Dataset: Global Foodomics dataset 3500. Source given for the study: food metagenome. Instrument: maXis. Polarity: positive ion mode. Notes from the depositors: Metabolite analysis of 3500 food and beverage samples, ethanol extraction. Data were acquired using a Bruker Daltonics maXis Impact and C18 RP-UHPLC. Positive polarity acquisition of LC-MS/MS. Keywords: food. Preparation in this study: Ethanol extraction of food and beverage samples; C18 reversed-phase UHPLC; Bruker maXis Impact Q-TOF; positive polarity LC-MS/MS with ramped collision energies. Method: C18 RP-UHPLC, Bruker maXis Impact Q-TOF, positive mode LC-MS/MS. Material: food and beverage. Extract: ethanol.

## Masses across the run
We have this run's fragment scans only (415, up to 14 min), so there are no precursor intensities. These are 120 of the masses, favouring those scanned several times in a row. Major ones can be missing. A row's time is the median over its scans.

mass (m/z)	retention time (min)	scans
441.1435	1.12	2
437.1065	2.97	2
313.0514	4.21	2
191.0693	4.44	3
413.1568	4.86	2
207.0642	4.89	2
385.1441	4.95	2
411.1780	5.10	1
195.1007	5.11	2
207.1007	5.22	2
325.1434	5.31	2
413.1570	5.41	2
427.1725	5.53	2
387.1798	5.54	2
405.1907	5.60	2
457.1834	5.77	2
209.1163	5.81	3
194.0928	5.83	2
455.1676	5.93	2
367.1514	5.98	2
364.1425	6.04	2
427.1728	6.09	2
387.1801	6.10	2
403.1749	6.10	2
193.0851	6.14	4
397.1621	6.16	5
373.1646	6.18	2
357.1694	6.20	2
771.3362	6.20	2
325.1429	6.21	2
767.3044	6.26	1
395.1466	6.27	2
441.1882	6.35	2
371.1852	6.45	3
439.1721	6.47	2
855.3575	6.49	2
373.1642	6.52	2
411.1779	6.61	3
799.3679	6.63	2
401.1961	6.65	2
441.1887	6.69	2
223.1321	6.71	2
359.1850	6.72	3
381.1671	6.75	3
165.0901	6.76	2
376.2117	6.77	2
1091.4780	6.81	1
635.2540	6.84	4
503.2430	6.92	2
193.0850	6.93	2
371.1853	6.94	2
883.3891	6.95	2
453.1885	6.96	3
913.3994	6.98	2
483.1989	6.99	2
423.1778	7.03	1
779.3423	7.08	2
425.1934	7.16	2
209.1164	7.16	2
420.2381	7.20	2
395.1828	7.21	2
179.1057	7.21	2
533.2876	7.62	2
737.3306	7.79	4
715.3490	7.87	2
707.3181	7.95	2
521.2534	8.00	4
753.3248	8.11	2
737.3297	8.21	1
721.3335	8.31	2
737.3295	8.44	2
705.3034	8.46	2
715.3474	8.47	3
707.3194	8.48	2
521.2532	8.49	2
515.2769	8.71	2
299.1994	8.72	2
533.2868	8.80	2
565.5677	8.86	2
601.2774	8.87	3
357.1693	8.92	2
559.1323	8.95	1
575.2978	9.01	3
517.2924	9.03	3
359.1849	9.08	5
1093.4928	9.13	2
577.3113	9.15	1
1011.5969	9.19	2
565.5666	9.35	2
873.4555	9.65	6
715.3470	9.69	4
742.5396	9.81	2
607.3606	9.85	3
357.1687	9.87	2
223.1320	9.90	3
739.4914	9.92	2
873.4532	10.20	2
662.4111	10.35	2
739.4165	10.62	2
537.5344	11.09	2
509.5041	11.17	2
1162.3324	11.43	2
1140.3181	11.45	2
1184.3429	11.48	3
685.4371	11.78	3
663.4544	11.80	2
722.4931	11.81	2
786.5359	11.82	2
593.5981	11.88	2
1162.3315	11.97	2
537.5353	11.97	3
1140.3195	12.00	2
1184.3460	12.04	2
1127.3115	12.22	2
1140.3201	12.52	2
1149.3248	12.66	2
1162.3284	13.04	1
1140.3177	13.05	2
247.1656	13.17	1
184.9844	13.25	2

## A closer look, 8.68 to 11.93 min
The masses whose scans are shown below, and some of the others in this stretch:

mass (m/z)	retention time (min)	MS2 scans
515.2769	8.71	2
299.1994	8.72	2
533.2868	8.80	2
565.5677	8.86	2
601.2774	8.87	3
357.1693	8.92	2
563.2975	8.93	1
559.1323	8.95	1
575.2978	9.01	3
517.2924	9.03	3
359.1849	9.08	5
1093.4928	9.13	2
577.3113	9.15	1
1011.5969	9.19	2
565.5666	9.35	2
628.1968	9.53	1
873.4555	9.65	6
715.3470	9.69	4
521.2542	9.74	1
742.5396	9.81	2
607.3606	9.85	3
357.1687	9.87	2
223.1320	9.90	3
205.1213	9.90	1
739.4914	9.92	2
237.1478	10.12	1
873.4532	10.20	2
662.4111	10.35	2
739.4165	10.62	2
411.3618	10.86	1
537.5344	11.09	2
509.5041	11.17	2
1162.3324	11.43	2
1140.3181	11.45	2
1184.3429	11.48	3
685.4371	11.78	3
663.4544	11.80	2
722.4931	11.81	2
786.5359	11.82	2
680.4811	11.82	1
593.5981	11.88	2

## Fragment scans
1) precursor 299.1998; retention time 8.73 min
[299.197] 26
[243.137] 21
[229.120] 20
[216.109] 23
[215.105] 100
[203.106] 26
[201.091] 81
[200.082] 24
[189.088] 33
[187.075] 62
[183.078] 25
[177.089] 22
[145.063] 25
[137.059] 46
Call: Composition C20H27O2+; not identified further.
Annotated peaks: 299.197 = precursor; 243.137 = C16H19O2+ (C4H8 lost); 229.120 = C15H17O2+ (C5H10 lost); 215.105 = C14H15O2+ (C6H12 lost); 203.106 = C13H15O2+ (C7H12 lost); 201.091 = C13H13O2+ (C7H14 lost); 200.082 = C13H12O2+•; 187.075 = C12H11O2+ (C8H16 lost); 137.059 = C8H9O2+ (C12H18 lost)

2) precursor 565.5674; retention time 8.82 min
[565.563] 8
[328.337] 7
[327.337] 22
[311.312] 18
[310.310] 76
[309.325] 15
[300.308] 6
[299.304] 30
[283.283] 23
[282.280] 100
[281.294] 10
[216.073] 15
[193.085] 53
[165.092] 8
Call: [M+H]+ of C36H72N2O2; a weak lead is N-[2-(hexadecanoylamino)ethyl]octadecanamide, CCCCCCCCCCCCCCCCCC(=O)NCCNC(=O)CCCCCCCCCCCCCCC or something close to it.
Annotated peaks: 565.563 = precursor; 327.337 = C20H43N2O+; 310.310 = C20H40NO+; 309.325 = C20H41N2+; 299.304 = C18H39N2O+; 282.280 = C18H36NO+; 281.294 = C18H37N2+
Structure candidates for C36H72N2O2 [M+H]+, most likely first: 0.42 N-[2-(hexadecanoylamino)ethyl]octadecanamide, CCCCCCCCCCCCCCCCCC(=O)NCCNC(=O)CCCCCCCCCCCCCCC; 0.58 none of these

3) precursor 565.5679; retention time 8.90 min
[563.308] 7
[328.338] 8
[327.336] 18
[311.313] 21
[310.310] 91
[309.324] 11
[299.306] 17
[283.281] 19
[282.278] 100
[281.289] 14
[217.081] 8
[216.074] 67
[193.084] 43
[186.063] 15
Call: Ion C36H73N2O2+, likely [M+H]+ of C36H72N2O2; structure open.
Annotated peaks: 327.336 = C20H43N2O+; 310.310 = C20H40NO+; 309.324 = C20H41N2+; 299.306 = C18H39N2O+; 282.278 = C18H36NO+
Structure candidates for C36H72N2O2 [M+H]+, most likely first: 0.29 N-[2-(hexadecanoylamino)ethyl]octadecanamide, CCCCCCCCCCCCCCCCCC(=O)NCCNC(=O)CCCCCCCCCCCCCCC; 0.12 N-[4-(hexadecanoylamino)butyl]hexadecanamide, CCCCCCCCCCCCCCCC(=O)NCCCCNC(=O)CCCCCCCCCCCCCCC; 0.59 none of these

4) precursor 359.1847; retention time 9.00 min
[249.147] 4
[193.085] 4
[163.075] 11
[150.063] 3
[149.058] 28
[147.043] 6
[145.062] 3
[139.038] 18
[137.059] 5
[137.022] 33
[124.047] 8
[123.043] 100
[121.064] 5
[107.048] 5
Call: Malabaricone C, O=C(CCCCCCCCc1ccc(O)c(O)c1)c1c(O)cccc1O or a close isomer (C21H26O5, [M+H]+).
Annotated peaks: 249.147 = C15H21O3+ (C6H6O2 lost); 163.075 = C10H11O2+ (C11H16O3 lost); 149.058 = C9H9O2+; 147.043 = C9H7O2+; 139.038 = C7H7O3+; 137.059 = C8H9O2+; 137.022 = C7H5O3+; 123.043 = C7H7O2+; 121.064 = C8H9O+; 107.048 = C7H7O+
Structure candidates for C21H26O5 [M+H]+, most likely first: 0.40 Malabaricone C, O=C(CCCCCCCCc1ccc(O)c(O)c1)c1c(O)cccc1O; 0.60 none of these

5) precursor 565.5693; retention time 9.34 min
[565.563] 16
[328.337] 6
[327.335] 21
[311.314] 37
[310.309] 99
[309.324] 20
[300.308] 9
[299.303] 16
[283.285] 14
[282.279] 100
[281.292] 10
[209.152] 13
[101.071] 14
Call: [M+H]+ of C36H72N2O2; a weak lead is N-[2-(hexadecanoylamino)ethyl]octadecanamide, CCCCCCCCCCCCCCCCCC(=O)NCCNC(=O)CCCCCCCCCCCCCCC or something close to it. Class: Fatty Acyls.
Annotated peaks: 565.563 = precursor; 327.335 = C20H43N2O+; 310.309 = C20H40NO+; 309.324 = C20H41N2+; 299.303 = C18H39N2O+; 282.279 = C18H36NO+; 281.292 = C18H37N2+; 209.152 = C13H21O2+; 101.071 = C4H9N2O+
Structure candidates for C36H72N2O2 [M+H]+, most likely first: 0.42 N-[2-(hexadecanoylamino)ethyl]octadecanamide, CCCCCCCCCCCCCCCCCC(=O)NCCNC(=O)CCCCCCCCCCCCCCC; 0.58 none of these

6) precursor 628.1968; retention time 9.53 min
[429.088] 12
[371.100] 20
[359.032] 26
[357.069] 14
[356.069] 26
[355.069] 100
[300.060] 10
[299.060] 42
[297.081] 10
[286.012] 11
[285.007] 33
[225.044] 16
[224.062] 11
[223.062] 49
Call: Reads as siloxane background ion.

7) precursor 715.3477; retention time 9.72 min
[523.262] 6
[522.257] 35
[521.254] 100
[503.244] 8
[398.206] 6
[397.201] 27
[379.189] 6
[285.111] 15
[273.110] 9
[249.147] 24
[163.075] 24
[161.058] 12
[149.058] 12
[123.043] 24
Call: Ion formula probably C42H51O10+.
Annotated peaks: 521.254 = C31H37O7+ (C11H14O3 lost); 503.244 = C31H35O6+; 397.201 = C24H29O5+; 379.189 = C24H27O4+; 285.111 = C17H17O4+; 273.110 = C16H17O4+; 249.147 = C15H21O3+; 163.075 = C10H11O2+; 161.058 = C10H9O2+; 149.058 = C9H9O2+; 123.043 = C7H7O2+

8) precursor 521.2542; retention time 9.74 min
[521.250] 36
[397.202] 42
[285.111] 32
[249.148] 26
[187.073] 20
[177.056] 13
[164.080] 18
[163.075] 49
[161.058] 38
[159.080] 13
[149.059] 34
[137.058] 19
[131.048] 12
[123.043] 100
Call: Ion formula probably C31H37O7+.
Annotated peaks: 521.250 = precursor; 397.202 = C24H29O5+ (C7H8O2 lost); 285.111 = C17H17O4+; 249.148 = C15H21O3+; 187.073 = C12H11O2+; 163.075 = C10H11O2+; 161.058 = C10H9O2+; 159.080 = C11H11O+; 149.059 = C9H9O2+; 137.058 = C8H9O2+; 131.048 = C9H7O+; 123.043 = C7H7O2+

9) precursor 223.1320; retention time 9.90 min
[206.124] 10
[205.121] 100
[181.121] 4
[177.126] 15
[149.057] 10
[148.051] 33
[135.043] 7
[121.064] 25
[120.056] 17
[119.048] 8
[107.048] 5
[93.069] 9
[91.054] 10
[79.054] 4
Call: Ion C13H19O3+, likely [M+H]+ of C13H18O3; structure open.
Annotated peaks: 205.121 = C13H17O2+ (H2O lost); 181.121 = C11H17O2+ (C2H2O lost); 177.126 = C12H17O+ (CH2O2 lost); 148.051 = C9H8O2+•; 135.043 = C8H7O2+ (C5H12O lost); 121.064 = C8H9O+ (C5H10O2 lost); 120.056 = C8H8O+•; 119.048 = C8H7O+ (C5H12O2 lost); 107.048 = C7H7O+ (C6H12O2 lost); 93.069 = C7H9+ (C6H10O3 lost); 91.054 = C7H7+ (C6H12O3 lost)
Structure candidates for C13H18O3 [M+H]+, most likely first: 0.04 1-(2,6-dihydroxy-4-pentylphenyl)ethanone, CCCCCc1cc(O)c(C(C)=O)c(O)c1; 0.04 2-hydroxy-3-methyl-5-(3-methylbutyl)benzoic acid, Cc1cc(CCC(C)C)cc(C(=O)O)c1O; 0.03 1-(2,4-dihydroxy-3-pentylphenyl)ethanone, CCCCCc1c(O)ccc(C(C)=O)c1O; 0.89 none of these

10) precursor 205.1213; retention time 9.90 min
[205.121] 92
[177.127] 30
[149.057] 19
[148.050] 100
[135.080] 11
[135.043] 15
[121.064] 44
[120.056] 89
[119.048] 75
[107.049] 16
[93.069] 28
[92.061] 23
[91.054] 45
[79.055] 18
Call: Elutes with scan 9, and together they fit one molecule, C13H18O3, as [M+H]+ there and [M+H-H2O]+ here. That would make the ion C13H17O2+.
Annotated peaks: 205.121 = precursor; 177.127 = C12H17O+ (CO lost); 148.050 = C9H8O2+•; 135.080 = C9H11O+ (C4H6O lost); 135.043 = C8H7O2+ (C5H10 lost); 121.064 = C8H9O+ (C5H8O lost); 120.056 = C8H8O+•; 119.048 = C8H7O+ (C5H10O lost); 107.049 = C7H7O+ (C6H10O lost); 93.069 = C7H9+ (C6H8O2 lost); 92.061 = C7H8+•; 91.054 = C7H7+ (C6H10O2 lost); 79.055 = C6H7+ (C7H10O2 lost)
Structure candidates for C13H16O2 [M+H]+, most likely first: 0.06 5-(3-methylbutyl)-3H-1-benzofuran-2-one, CC(C)CCc1ccc2c(c1)CC(=O)O2; 0.05 5-pentyl-3H-1-benzofuran-2-one, CCCCCc1ccc2c(c1)CC(=O)O2; 0.89 none of these

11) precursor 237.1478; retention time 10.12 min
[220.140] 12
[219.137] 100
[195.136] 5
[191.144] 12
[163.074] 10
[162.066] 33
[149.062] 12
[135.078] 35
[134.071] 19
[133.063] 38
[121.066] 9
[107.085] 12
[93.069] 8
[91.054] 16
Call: Ion C14H21O3+, likely [M+H]+ of C14H20O3; structure open.
Annotated peaks: 219.137 = C14H19O2+ (H2O lost); 195.136 = C12H19O2+ (C2H2O lost); 163.074 = C10H11O2+ (C4H10O lost); 162.066 = C10H10O2+•; 134.071 = C9H10O+•; 133.063 = C9H9O+ (C5H12O2 lost); 107.085 = C8H11+ (C6H10O3 lost); 93.069 = C7H9+ (C7H12O3 lost); 91.054 = C7H7+ (C7H14O3 lost)

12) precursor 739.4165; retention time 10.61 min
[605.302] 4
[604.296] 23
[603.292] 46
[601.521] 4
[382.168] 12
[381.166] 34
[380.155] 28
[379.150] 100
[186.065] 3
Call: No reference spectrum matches. Candidate ion formulas, none certain: C44H60NaO8+ 0.09.

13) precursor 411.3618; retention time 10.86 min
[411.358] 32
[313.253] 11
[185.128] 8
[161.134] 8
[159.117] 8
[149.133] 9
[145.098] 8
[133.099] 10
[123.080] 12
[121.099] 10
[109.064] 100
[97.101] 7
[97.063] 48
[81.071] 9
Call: Ion C29H47O+, likely [M+H]+ of C29H46O; structure open. Class: Steroids and steroid derivatives.
Annotated peaks: 411.358 = precursor; 313.253 = C22H33O+ (C7H14 lost); 149.133 = C11H17+; 123.080 = C8H11O+; 109.064 = C7H9O+; 97.101 = C7H13+; 97.063 = C6H9O+; 81.071 = C6H9+
Structure candidates for C29H46O [M+H]+, most likely first: 0.21 Stigmasta-4,22-dien-3-one, CCC(C=CC(C)C1CCC2C3CCC4=CC(=O)CCC4(C)C3CCC12C)C(C)C; 0.03 C=C(CCC(C)C1CCC2C3CCC4=CC(=O)CCC4(C)C3CCC12C)C(C)CC; 0.76 none of these

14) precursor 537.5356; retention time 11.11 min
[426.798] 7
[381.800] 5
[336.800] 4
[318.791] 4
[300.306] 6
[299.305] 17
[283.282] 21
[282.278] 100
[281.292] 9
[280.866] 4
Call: Ion formula probably C34H69N2O2+. A better scan would help confirm this.
Annotated peaks: 299.305 = C18H39N2O+; 282.278 = C18H36NO+; 281.292 = C18H37N2+
Structure candidates for C34H68N2O2 [M+H]+, most likely first: 0.24 N-[2-(hexadecanoylamino)ethyl]hexadecanamide, CCCCCCCCCCCCCCCC(=O)NCCNC(=O)CCCCCCCCCCCCCCC; 0.76 none of these

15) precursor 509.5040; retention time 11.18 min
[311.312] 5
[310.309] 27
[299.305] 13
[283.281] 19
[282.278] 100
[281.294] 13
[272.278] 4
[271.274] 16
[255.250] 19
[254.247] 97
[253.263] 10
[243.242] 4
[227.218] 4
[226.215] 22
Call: [M+H]+ of C32H64N2O2; a weak lead is N-[2-(tetradecanoylamino)ethyl]hexadecanamide, CCCCCCCCCCCCCCCC(=O)NCCNC(=O)CCCCCCCCCCCCC or something close to it. Class: Fatty Acyls.
Annotated peaks: 310.309 = C20H40NO+ (C12H25NO lost); 299.305 = C18H39N2O+; 282.278 = C18H36NO+; 281.294 = C18H37N2+; 271.274 = C16H35N2O+; 254.247 = C16H32NO+; 253.263 = C16H33N2+; 226.215 = C14H28NO+

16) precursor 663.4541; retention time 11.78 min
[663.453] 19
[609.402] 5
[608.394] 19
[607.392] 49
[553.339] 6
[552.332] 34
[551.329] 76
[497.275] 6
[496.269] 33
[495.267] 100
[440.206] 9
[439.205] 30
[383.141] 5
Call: [M+H]+ of Tris(2,4-di-tert-butylphenyl)phosphate (C42H63O4P); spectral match. CC(C)(C)c1ccc(OP(=O)(Oc2ccc(C(C)(C)C)cc2C(C)(C)C)Oc2ccc(C(C)(C)C)cc2C(C)(C)C)c(C(C)(C)C)c1. Belongs to Organic acids and derivatives > Organic phosphoric acids and derivatives.
Annotated peaks: 663.453 = precursor; 609.402 = C38H58O4P+ (C4H6 lost); 607.392 = C38H56O4P+ (C4H8 lost); 553.339 = C34H50O4P+ (C8H14 lost); 551.329 = C34H48O4P+ (C8H16 lost); 495.267 = C30H40O4P+ (C12H24 lost); 383.141 = C22H24O4P+

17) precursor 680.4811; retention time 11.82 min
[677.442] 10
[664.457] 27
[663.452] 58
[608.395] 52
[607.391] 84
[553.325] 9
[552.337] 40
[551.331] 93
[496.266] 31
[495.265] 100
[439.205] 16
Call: Appears at about the same time as scan 16, and together they fit one molecule, C42H63O4P, as [M+H]+ there and [M+NH4]+ here. [M+NH4]+ of C42H63O4P, probably Tris(2,4-di-tert-butylphenyl)phosphate, CC(C)(C)c1ccc(OP(=O)(Oc2ccc(C(C)(C)C)cc2C(C)(C)C)Oc2ccc(C(C)(C)C)cc2C(C)(C)C)c(C(C)(C)C)c1. Class: Organic phosphoric acids and derivatives.
Annotated peaks: 663.452 = C42H64O4P+ (NH3 lost); 608.395 = C38H57O4P+•; 607.391 = C38H56O4P+ (C4H11N lost); 495.265 = C30H40O4P+ (C12H27N lost)
Structure candidates for C42H63O4P [M+NH4]+, most likely first: 0.80 Tris(2,4-di-tert-butylphenyl)phosphate, CC(C)(C)c1ccc(OP(=O)(Oc2ccc(C(C)(C)C)cc2C(C)(C)C)Oc2ccc(C(C)(C)C)cc2C(C)(C)C)c(C(C)(C)C)c1; 0.20 none of these

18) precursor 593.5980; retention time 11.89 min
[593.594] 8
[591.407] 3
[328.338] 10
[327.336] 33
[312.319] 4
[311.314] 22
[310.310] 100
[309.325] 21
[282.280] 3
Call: Likely CCCCCCCCCCCCCCCCCC(=O)NCCNC(=O)CCCCCCCCCCCCCCCCC or a close isomer (C38H76N2O2, [M+H]+). Class: Fatty Acyls.
Annotated peaks: 593.594 = precursor; 327.336 = C20H43N2O+; 310.310 = C20H40NO+; 309.325 = C20H41N2+

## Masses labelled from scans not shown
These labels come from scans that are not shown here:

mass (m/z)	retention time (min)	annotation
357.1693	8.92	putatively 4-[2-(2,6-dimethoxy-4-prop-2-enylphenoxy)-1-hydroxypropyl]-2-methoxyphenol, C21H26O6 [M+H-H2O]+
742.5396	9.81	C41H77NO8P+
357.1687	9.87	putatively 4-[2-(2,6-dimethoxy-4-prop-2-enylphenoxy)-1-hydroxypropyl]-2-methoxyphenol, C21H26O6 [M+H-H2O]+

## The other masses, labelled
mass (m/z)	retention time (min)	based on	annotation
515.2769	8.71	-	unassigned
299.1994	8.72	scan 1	C20H27O2+
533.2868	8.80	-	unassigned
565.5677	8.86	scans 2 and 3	tentatively N-[2-(hexadecanoylamino)ethyl]octadecanamide or an isomer, C36H72N2O2 [M+H]+, usually a lab contaminant
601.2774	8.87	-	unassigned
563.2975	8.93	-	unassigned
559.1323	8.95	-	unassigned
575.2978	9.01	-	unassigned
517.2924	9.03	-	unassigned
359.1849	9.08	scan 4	Malabaricone C or an isomer, C21H26O5 [M+H]+
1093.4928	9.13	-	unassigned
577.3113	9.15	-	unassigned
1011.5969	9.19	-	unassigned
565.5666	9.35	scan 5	tentatively N-[2-(hexadecanoylamino)ethyl]octadecanamide or an isomer, C36H72N2O2 [M+H]+, usually a lab contaminant
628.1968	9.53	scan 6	probably a siloxane background ion
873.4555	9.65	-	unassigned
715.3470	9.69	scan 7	tentatively C42H51O10+
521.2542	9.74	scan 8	tentatively C31H37O7+
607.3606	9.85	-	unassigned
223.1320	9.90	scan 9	probably C13H18O3 [M+H]+
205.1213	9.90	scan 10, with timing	probably [M+H-H2O]+ of the molecule that gives 223.1320 (C13H18O3)
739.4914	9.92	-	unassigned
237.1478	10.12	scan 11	probably C14H20O3 [M+H]+
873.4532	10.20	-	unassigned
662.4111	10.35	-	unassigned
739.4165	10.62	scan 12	unassigned
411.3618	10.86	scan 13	probably C29H46O [M+H]+
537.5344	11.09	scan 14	tentatively C34H69N2O2+
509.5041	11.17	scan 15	tentatively N-[2-(tetradecanoylamino)ethyl]hexadecanamide or an isomer, C32H64N2O2 [M+H]+, usually a lab contaminant
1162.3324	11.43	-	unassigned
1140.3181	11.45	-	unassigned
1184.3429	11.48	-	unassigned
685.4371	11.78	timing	probably [M+Na]+ of the molecule that gives 663.4544 (putatively Tris(2,4-di-tert-butylphenyl)phosphate), usually a lab contaminant
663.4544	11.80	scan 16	putatively Tris(2,4-di-tert-butylphenyl)phosphate, C42H63O4P [M+H]+, usually a lab contaminant
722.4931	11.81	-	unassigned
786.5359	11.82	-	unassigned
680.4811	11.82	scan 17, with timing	probably [M+NH4]+ of the molecule that gives 663.4544 (putatively Tris(2,4-di-tert-butylphenyl)phosphate), usually a lab contaminant
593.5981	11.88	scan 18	likely CCCCCCCCCCCCCCCCCC(=O)NCCNC(=O)CCCCCCCCCCCCCCCCC or an isomer, C38H76N2O2 [M+H]+, usually a lab contaminant

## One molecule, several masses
- At 9.90 min, 2 masses probably come from one molecule, C13H18O3: 223.1320 [M+H]+ and 205.1213 [M+H-H2O]+.
- At 11.80 min, 3 masses probably come from one molecule, putatively Tris(2,4-di-tert-butylphenyl)phosphate (C42H63O4P), usually a lab contaminant: 663.4544 [M+H]+, 685.4371 [M+Na]+ and 680.4811 [M+NH4]+.